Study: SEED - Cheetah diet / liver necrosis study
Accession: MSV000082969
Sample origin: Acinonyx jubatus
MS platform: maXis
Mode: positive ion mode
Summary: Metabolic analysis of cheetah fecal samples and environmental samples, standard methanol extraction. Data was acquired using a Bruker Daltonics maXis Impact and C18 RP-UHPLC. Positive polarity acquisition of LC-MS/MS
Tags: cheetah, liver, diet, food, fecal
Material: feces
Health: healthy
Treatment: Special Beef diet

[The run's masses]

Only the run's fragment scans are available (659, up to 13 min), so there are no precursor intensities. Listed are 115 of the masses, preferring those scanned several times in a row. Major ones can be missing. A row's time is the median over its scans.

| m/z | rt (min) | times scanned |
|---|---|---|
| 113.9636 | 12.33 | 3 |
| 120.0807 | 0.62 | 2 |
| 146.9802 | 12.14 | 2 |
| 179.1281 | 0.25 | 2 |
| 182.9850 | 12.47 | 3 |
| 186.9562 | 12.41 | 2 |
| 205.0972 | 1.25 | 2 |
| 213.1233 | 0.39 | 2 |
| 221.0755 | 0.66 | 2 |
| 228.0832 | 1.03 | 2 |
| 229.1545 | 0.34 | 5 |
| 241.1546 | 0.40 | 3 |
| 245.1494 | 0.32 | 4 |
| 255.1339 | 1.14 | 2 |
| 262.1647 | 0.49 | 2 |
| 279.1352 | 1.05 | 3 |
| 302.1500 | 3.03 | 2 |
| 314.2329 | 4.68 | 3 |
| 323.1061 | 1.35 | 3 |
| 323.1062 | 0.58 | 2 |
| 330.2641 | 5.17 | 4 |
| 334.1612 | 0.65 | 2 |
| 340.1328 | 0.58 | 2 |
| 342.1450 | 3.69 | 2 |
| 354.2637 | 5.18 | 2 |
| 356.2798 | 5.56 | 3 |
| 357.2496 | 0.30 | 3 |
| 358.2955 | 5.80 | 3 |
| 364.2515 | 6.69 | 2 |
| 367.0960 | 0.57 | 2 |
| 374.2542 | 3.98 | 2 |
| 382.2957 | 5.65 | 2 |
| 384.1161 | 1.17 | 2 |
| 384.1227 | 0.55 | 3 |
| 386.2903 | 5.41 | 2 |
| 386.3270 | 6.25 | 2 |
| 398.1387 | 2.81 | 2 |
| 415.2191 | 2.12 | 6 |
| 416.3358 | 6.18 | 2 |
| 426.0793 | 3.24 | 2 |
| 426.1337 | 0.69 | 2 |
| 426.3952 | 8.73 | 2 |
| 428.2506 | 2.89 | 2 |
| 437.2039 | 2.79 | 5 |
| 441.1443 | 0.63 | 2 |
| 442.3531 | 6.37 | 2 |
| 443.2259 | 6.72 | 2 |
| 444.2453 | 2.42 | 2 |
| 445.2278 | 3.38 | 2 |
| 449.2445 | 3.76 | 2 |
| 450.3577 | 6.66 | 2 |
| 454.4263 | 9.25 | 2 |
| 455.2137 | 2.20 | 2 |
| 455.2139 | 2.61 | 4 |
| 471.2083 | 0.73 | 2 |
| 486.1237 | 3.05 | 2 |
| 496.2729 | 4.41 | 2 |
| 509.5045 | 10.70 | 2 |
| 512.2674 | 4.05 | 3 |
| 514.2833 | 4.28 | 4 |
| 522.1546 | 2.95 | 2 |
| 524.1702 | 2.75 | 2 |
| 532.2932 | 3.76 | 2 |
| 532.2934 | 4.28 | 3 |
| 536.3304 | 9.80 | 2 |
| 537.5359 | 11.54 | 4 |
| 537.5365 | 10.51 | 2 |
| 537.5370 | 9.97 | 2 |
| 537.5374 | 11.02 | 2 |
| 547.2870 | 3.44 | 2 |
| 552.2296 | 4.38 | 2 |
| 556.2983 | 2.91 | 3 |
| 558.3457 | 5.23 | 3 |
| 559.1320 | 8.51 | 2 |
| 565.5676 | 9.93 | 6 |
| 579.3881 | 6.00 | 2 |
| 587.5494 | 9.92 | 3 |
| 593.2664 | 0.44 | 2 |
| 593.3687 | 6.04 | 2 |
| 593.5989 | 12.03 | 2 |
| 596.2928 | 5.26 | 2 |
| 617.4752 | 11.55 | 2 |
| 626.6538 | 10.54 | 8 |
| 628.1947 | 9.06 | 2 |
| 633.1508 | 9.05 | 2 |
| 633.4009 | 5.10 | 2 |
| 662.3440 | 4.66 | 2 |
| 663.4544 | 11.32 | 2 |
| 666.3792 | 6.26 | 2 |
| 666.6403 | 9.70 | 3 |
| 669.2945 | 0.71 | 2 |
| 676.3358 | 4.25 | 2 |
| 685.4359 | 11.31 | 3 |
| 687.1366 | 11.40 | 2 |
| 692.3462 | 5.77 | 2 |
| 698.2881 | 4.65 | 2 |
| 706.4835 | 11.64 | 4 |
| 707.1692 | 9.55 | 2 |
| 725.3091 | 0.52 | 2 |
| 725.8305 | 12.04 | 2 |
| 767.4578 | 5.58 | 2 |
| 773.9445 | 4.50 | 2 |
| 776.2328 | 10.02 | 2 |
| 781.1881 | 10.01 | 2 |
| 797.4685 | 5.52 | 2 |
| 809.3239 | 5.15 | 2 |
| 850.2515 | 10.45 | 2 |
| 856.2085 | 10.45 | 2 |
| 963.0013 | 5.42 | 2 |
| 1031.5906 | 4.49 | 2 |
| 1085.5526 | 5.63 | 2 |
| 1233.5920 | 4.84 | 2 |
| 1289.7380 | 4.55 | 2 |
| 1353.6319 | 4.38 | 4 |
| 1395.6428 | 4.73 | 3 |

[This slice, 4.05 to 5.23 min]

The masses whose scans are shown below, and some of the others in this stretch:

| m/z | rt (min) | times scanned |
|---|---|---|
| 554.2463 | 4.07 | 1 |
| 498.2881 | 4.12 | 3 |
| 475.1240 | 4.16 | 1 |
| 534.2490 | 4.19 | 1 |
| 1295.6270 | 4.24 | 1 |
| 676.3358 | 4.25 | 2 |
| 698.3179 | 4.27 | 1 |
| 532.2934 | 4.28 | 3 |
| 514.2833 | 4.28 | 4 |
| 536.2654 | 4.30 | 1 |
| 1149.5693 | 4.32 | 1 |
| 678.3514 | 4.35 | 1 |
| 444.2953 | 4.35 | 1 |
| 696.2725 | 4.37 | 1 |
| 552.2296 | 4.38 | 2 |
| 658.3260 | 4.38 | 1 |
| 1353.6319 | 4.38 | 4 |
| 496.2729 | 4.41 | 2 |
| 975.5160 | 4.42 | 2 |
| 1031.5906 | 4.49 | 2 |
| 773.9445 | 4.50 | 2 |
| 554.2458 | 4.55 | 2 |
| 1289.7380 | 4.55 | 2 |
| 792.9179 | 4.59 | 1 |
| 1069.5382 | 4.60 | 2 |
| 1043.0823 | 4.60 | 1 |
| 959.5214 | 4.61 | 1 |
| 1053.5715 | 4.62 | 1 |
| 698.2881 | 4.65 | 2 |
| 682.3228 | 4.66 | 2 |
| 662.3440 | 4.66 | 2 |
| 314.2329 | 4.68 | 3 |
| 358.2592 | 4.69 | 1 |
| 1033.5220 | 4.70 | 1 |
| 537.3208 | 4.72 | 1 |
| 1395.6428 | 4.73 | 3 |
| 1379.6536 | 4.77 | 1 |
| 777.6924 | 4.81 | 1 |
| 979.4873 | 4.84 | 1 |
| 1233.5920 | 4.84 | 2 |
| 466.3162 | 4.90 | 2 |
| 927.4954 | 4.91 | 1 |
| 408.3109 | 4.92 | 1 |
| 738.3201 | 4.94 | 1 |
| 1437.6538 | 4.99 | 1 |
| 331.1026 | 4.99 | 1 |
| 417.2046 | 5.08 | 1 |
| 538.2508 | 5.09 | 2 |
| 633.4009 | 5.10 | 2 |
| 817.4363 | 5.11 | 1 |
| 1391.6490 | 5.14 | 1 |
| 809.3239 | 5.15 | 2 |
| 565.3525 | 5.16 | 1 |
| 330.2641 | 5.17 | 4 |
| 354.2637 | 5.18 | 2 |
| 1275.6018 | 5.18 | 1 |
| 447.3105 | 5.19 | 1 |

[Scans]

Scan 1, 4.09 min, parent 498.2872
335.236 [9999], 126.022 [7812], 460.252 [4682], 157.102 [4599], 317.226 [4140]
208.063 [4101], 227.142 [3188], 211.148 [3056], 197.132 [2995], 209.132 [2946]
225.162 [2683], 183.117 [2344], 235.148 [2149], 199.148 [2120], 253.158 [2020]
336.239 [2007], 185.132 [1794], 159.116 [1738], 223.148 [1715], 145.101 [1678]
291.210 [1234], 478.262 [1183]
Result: Level 3: related to the [M+H-H2O]+ ion of a known compound, CC(CCC(=O)NCCS(=O)(=O)O)C1CCC2C3C(O)CC4CC(=O)CCC4(C)C3CC(O)C12C, with +H2 (+2.0157 Da). (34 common, 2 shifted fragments) Ion formula C26H44NO6S+. Most simply two more hydrogens (a reduced form), position undetermined. Treat the relationship as a lead only.

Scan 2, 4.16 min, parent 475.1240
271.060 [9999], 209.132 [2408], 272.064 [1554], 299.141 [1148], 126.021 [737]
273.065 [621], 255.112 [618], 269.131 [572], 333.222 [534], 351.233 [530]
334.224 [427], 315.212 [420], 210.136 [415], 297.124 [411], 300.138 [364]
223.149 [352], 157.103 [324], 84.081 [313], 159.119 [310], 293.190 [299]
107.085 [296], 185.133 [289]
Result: Fragments: 271.060 C15H11O5+, 209.132 C16H17+. Composition C23H23O11+; not identified further. Likely class: Flavonoids.

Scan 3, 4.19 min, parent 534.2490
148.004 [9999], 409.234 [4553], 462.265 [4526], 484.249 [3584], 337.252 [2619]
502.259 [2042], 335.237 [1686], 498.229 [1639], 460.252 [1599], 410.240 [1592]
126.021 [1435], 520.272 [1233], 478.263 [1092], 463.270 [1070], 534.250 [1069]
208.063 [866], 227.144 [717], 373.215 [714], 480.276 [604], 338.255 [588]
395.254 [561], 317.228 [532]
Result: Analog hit: Taurocholic acid | CC(CCC(=O)NCCS(=O)(=O)O)C1CCC2C3C(O)CC4CC(O)CCC4(C)C3CC(O)C12C | [M+Na]+ | delta -4.0313 | -H4. (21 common, 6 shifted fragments) Likely C26H41NO7S, observed as [M+Na]+. The formula is firmer than the structure.

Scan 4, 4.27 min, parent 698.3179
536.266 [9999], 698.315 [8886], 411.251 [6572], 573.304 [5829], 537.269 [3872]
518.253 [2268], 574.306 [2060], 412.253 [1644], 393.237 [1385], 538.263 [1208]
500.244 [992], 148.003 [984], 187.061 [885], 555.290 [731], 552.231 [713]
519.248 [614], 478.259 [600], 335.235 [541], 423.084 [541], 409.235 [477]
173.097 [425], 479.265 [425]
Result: Peaks explained: 519.248 C21H43O12S+, 500.244 C26H39NNaO5S+, 411.251 C24H36NaO4+, 187.061 C8H11O5+. C32H53NNaO12S+; most likely C32H53NO12S as [M+Na]+. No structure assigned. Likely class: Steroids and steroid derivatives.

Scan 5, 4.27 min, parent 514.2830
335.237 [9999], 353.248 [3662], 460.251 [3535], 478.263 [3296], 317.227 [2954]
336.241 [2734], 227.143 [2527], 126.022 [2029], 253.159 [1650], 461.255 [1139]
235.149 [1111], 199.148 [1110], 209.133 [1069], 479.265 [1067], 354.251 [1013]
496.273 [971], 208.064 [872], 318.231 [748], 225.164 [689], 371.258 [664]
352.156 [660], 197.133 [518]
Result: Composition C26H44NO7S+; not identified further. Likely class: Steroids and steroid derivatives.

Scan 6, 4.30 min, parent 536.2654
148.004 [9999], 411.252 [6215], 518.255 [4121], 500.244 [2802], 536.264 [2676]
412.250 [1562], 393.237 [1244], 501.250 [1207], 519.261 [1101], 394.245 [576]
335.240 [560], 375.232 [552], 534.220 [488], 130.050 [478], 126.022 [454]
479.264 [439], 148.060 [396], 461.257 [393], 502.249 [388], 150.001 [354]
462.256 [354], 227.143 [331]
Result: Composition C26H43NNaO7S+; not identified further. Likely class: Steroids and steroid derivatives.

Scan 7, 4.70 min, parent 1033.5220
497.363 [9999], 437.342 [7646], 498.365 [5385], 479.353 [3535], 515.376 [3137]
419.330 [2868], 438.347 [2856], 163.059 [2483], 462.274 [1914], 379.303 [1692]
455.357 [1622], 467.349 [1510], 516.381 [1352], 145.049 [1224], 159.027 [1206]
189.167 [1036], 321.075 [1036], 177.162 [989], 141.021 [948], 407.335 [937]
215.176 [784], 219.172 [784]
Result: Assigned ions: 497.363 C32H49O4+, 479.353 C32H47O3+, 437.342 C30H45O2+, 419.330 C30H43O+, 321.075 C19H13O5+, 145.049 C6H9O4+. C50H81O22+; most likely C50H80O22 as [M+H]+. No structure assigned. Likely class: Prenol lipids.

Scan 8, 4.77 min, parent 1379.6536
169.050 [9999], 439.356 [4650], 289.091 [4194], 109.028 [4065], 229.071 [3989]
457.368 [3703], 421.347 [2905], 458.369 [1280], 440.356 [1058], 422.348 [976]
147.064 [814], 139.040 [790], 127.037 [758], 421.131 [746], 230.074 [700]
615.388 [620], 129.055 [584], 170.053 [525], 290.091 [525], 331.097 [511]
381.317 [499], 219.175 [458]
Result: Best ion formula, uncertain: C65H103O31+.

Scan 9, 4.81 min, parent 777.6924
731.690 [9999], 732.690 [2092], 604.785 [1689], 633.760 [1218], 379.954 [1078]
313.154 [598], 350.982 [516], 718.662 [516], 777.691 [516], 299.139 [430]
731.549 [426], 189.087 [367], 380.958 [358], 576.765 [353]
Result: Composition C47H94NaO6+; not identified further. Likely class: Carboxylic acids and derivatives.

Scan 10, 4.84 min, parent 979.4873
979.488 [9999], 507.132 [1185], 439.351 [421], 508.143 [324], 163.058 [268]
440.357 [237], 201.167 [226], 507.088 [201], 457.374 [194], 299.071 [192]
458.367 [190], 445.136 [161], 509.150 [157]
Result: Best ion formula, uncertain: C48H76NaO19+. A better scan would help confirm this.
Candidates for C48H76O19 [M+Na]+, with the chance of each:
- CC1OC(OC2C(OC3C(OC4CCC5(C)C(CCC6(C)C5C(=O)C=C5C7CC(C)(C)CC(O)C7(C)CCC56C)C4(C)CO)OC(C(=O)O)C(O)C3O)OC(CO)C(O)C2O)C(O)C(O)C1O: 0.08
- CC1OC(OC2C(OC3C(OC4CCC5(C)C(CCC6(C)C5CC=C5C7CC(C)(C)CC(O)C7(C)C(=O)CC56CO)C4(C)C)OC(C(=O)O)C(O)C3O)OC(CO)C(O)C2O)C(O)C(O)C1O: 0.04
- none of these: 0.88

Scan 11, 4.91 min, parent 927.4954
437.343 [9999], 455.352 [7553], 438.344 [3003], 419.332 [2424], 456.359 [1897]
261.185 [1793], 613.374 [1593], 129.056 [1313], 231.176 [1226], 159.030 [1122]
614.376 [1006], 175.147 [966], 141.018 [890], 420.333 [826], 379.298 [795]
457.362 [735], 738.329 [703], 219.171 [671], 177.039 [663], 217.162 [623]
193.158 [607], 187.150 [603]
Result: C47H75O18+; most likely C47H74O18 as [M+H]+. No structure assigned.

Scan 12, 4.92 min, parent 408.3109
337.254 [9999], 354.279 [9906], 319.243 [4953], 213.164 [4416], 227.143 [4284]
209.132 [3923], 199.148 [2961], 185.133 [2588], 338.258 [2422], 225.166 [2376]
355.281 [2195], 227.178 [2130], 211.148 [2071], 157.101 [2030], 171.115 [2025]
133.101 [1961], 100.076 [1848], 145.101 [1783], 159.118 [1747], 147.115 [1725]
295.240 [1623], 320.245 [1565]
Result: C24H42NO4+; most likely C24H41NO4 as [M+H]+. No structure assigned. Likely class: Steroids and steroid derivatives.
Candidates for C24H41NO4 [M+H]+, with the chance of each:
- CC(CCC(N)=O)C1CCC2C3C(O)CC4CC(O)CCC4(C)C3CC(O)C12C: 0.45
- CC(CCC(=O)O)C1CCC2C3C(O)CC4CC(N)CCC4(C)C3CC(O)C12C: 0.05
- none of these: 0.50

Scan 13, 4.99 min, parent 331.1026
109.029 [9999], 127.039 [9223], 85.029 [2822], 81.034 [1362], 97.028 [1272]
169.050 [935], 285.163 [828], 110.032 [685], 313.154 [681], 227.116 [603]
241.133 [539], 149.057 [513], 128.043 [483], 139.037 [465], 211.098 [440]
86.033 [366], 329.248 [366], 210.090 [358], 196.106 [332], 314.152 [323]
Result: Best ion formula, uncertain: C14H19O9+. A better scan would help confirm this.

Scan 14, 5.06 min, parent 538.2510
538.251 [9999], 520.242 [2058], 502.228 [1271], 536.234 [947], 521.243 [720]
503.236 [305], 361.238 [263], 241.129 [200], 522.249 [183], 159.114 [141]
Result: Best ion formula, uncertain: C30H34F2N3O4+. A better scan would help confirm this.
Candidates for C30H33F2N3O4 [M+H]+, with the chance of each:
- CC(C)(O)c1ccc(CN2CCC(c3ccc4ncc(C5CCC(=O)NC5=O)cc4c3F)C(C)(O)C2)cc1F: 0.23
- Cc1cccc(C(F)F)c1Oc1ccc(C(C)(C)O)cc1-c1cn(C)c(=O)c2[nH]c(C(=O)NC(C)(C)C)cc12: 0.05
- none of these: 0.72

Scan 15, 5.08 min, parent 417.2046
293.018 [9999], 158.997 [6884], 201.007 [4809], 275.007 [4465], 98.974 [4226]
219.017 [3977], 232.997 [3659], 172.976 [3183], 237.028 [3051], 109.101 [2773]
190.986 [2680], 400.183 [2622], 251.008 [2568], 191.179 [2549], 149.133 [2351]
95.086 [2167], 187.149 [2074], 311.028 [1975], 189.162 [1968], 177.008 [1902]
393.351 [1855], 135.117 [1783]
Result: Fragments with one fitting formula: 135.117 C10H15+, 109.101 C8H13+.

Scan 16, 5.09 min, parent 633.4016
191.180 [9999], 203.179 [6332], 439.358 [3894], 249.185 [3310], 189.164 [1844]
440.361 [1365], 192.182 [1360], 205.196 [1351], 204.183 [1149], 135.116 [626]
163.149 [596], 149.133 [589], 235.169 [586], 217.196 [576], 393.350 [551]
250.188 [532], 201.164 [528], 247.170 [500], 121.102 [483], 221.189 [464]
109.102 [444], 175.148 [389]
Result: Fragments: 439.358 C30H47O2+, 249.185 C16H25O2+, 203.179 C15H23+, 191.180 C14H23+, 189.164 C14H21+, 135.116 C10H15+. Likely Calenduloside E, CC1(C)CCC2(C(=O)O)CCC3(C)C(=CCC4C5(C)CCC(OC6OC(C(=O)O)C(O)C(O)C6O)C(C)(C)C5CCC43C)C2C1 or a close isomer (C36H56O9, [M+H]+). Likely class: Prenol lipids.

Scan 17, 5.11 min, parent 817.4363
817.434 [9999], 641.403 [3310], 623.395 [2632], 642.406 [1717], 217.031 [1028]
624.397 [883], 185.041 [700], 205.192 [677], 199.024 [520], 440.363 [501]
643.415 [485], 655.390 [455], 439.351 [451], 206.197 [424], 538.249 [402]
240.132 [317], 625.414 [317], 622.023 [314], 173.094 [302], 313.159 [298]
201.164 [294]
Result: Assigned product ions: 643.415 C36H60NaO8+, 217.031 C6H10NaO7+, 199.024 C8H7O6+. Likely Wedelin, CC1(C)CCC2(C(=O)OC3OC(CO)C(O)C(O)C3O)CCC3(C)C(=CCC4C5(C)CCC(OC6OC(C(=O)O)C(O)C(O)C6O)C(C)(C)C5CCC43C)C2C1 or a close isomer (C42H66O14, [M+Na]+). Likely class: Prenol lipids.
Candidates for C42H66O14 [M+Na]+, with the chance of each:
- Wedelin, CC1(C)CCC2(C(=O)OC3OC(CO)C(O)C(O)C3O)CCC3(C)C(=CCC4C5(C)CCC(OC6OC(C(=O)O)C(O)C(O)C6O)C(C)(C)C5CCC43C)C2C1: 0.21
- CC1CCC2(C(=O)OC3OC(CO)C(O)C(O)C3O)CCC3(C)C(=CCC4C5(C)CCC(OC6OC(C(=O)O)C(O)C(O)C6O)C(C)(C)C5CCC43C)C2C1C: 0.07
- CC1(C(=O)OC2OC(CO)C(O)C(O)C2O)CCC2(C)CCC3(C)C(=CCC4C5(C)CCC(OC6OC(C(=O)O)C(O)C(O)C6O)C(C)(C)C5CCC43C)C2C1: 0.03
- none of these: 0.69

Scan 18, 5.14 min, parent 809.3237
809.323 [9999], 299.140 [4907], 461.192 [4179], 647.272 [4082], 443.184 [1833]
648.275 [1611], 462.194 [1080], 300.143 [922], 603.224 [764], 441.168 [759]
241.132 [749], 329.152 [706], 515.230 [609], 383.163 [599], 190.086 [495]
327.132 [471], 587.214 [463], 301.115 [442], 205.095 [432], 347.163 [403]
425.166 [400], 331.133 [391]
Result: Best ion formula, uncertain: C40H49N4O14+.

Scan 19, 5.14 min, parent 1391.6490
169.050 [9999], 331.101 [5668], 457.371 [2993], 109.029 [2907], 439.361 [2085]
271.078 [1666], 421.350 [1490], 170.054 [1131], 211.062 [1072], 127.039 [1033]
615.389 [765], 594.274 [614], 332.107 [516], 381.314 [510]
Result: Fragments with one fitting formula: 127.039 C6H7O3+, 109.029 C6H5O2+.

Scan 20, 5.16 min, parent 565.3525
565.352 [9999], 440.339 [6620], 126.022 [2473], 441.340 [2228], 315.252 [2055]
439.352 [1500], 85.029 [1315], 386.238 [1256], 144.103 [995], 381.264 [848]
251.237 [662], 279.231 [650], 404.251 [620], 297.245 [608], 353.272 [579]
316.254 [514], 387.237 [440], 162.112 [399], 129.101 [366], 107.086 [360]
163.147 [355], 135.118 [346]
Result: Fragment formulas: 439.352 C25H47N2O4+, 315.252 C18H35O4+, 126.022 C2H8NO3S+. C27H53N2O8S+; most likely C27H52N2O8S as [M+H]+. No structure assigned. Likely class: Fatty Acyls.
Candidates for C27H52N2O8S [M+H]+, with the chance of each:
- C[N+](C)(C)CC(CC(=O)[O-])OC(=O)CCCCCCCCCCCCCCCCC(=O)NCCS(=O)(=O)O (in silico): 0.22
- none of these: 0.78

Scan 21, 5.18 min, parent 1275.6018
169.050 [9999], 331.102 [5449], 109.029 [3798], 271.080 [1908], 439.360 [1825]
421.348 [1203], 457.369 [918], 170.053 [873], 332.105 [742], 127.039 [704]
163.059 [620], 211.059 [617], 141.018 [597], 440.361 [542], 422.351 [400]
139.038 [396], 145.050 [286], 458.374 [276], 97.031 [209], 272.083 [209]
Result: Likely Soyasaponin Af, CC(=O)OCC1OC(OC2C(O)COC(OC3C(O)C(C)(C)CC4C5=CCC6C7(C)CCC(OC8OC(C(=O)O)C(O)C(O)C8OC8OC(CO)C(O)C(O)C8O)C(C)(CO)C7CCC6(C)C5(C)CCC43C)C2O)C(OC(C)=O)C(OC(C)=O)C1OC(C)=O or a close isomer (C61H94O28, [M+H]+). Likely class: Organooxygen compounds.

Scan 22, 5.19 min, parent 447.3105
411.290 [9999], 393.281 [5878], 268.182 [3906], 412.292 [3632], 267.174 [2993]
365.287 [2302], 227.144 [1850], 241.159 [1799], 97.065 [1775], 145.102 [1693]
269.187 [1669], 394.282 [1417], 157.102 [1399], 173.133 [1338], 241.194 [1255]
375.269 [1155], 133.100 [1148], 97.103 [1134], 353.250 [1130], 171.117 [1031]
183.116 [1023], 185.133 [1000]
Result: Assigned ions: 411.290 C27H39O3+, 241.159 C17H21O+, 227.144 C16H19O+, 173.133 C13H17+, 145.102 C11H13+, 97.065 C6H9O+. Tentatively 7alpha,12alpha-dihydroxy-3-oxocholest-4-en-27-oic acid, CC(CCCC(C)C1CCC2C3C(O)CC4=CC(=O)CCC4(C)C3CC(O)C12C)C(=O)O (C27H42O5, [M+H]+). Likely class: Steroids and steroid derivatives.
Candidates for C27H42O5 [M+H]+, with the chance of each:
- 7alpha,12alpha-dihydroxy-3-oxocholest-4-en-27-oic acid, CC(CCCC(C)C1CCC2C3C(O)CC4=CC(=O)CCC4(C)C3CC(O)C12C)C(=O)O: 0.69
- CC(CCC(=O)C(C)(C)O)C1CCC2C3C(O)CC4=CC(=O)CCC4(C)C3CC(O)C12C: 0.05
- none of these: 0.26

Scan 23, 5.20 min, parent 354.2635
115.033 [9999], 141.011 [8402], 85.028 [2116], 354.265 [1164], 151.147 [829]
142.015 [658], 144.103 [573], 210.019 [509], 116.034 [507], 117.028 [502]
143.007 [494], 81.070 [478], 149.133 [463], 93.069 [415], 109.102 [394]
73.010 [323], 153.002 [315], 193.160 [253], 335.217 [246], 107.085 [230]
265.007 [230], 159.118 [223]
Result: Composition C20H36NO4+; not identified further. A better scan would help confirm this. Much of the strong signal is not assigned to this ion.

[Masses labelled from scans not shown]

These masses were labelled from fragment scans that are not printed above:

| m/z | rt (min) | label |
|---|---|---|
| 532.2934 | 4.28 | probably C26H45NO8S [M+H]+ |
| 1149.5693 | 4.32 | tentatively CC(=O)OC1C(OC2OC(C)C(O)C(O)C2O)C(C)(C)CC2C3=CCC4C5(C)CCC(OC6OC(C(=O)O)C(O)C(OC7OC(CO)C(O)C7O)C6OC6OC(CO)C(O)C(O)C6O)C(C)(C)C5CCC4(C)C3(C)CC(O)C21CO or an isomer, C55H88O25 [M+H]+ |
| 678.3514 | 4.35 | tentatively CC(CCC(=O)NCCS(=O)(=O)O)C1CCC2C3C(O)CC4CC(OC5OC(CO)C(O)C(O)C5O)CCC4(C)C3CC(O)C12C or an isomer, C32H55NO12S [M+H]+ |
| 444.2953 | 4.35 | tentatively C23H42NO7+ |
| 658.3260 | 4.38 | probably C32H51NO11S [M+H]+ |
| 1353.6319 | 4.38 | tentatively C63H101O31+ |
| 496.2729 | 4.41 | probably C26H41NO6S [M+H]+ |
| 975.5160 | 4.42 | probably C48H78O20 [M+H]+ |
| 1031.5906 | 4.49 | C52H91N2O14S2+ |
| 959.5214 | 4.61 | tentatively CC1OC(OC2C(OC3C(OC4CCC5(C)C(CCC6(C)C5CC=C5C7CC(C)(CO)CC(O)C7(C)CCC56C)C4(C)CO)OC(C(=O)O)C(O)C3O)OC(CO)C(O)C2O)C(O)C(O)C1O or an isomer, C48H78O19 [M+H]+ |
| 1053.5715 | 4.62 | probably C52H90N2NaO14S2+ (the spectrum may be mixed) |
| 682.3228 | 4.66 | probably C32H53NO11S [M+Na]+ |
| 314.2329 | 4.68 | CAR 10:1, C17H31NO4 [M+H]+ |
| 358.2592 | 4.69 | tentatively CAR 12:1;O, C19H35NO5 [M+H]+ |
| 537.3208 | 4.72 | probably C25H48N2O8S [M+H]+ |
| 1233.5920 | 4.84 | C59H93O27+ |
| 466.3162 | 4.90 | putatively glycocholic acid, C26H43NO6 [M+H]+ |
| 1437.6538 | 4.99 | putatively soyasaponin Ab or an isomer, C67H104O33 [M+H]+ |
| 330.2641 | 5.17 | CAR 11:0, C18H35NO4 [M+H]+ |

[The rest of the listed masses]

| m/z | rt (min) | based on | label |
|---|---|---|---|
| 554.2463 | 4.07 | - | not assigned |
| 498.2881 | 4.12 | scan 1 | C26H44NO6S+ |
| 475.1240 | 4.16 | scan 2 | C23H23O11+ |
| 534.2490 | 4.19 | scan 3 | probably C26H41NO7S [M+Na]+ |
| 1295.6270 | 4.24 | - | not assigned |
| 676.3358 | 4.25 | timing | probably [M+H]+ of the molecule that gives 698.3179 (C32H53NO12S) |
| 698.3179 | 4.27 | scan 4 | probably C32H53NO12S [M+Na]+ |
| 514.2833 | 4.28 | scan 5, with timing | probably [M+H-H2O]+ of the molecule that gives 532.2934 (C26H45NO8S) |
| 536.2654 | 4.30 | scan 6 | C26H43NNaO7S+ |
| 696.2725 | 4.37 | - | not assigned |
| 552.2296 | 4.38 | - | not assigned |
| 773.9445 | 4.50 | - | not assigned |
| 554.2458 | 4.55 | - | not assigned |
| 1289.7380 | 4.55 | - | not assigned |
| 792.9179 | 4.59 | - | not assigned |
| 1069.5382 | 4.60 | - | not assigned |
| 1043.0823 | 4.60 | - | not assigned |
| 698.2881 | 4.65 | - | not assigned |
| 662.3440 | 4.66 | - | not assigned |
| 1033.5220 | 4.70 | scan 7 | probably C50H80O22 [M+H]+ |
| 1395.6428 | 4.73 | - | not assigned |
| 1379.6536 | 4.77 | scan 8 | tentatively C65H103O31+ |
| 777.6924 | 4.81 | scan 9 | C47H94NaO6+ |
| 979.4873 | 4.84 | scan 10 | tentatively C48H76NaO19+ |
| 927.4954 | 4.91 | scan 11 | probably C47H74O18 [M+H]+ |
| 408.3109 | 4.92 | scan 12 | probably C24H41NO4 [M+H]+ |
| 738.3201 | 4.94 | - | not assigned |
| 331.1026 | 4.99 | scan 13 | tentatively C14H19O9+ |
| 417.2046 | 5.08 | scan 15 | not assigned |
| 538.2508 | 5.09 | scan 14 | tentatively C30H34F2N3O4+ |
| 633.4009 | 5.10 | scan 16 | likely Calenduloside E or an isomer, C36H56O9 [M+H]+ |
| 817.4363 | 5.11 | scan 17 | likely Wedelin or an isomer, C42H66O14 [M+Na]+ |
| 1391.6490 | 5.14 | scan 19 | not assigned |
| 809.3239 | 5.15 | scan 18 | tentatively C40H49N4O14+ |
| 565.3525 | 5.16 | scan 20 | probably C27H52N2O8S [M+H]+ |
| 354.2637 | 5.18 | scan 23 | probably C20H36NO4+ (the spectrum may be mixed) |
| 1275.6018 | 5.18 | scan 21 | likely Soyasaponin Af or an isomer, C61H94O28 [M+H]+ |
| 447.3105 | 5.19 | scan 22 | tentatively 7alpha,12alpha-dihydroxy-3-oxocholest-4-en-27-oic acid, C27H42O5 [M+H]+ |

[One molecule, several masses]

- At 4.27 min, 2 masses probably come from one molecule, C32H53NO12S: 698.3179 [M+Na]+ and 676.3358 [M+H]+.
- At 4.28 min, 2 masses probably come from one molecule, C26H45NO8S: 532.2934 [M+H]+ and 514.2833 [M+H-H2O]+.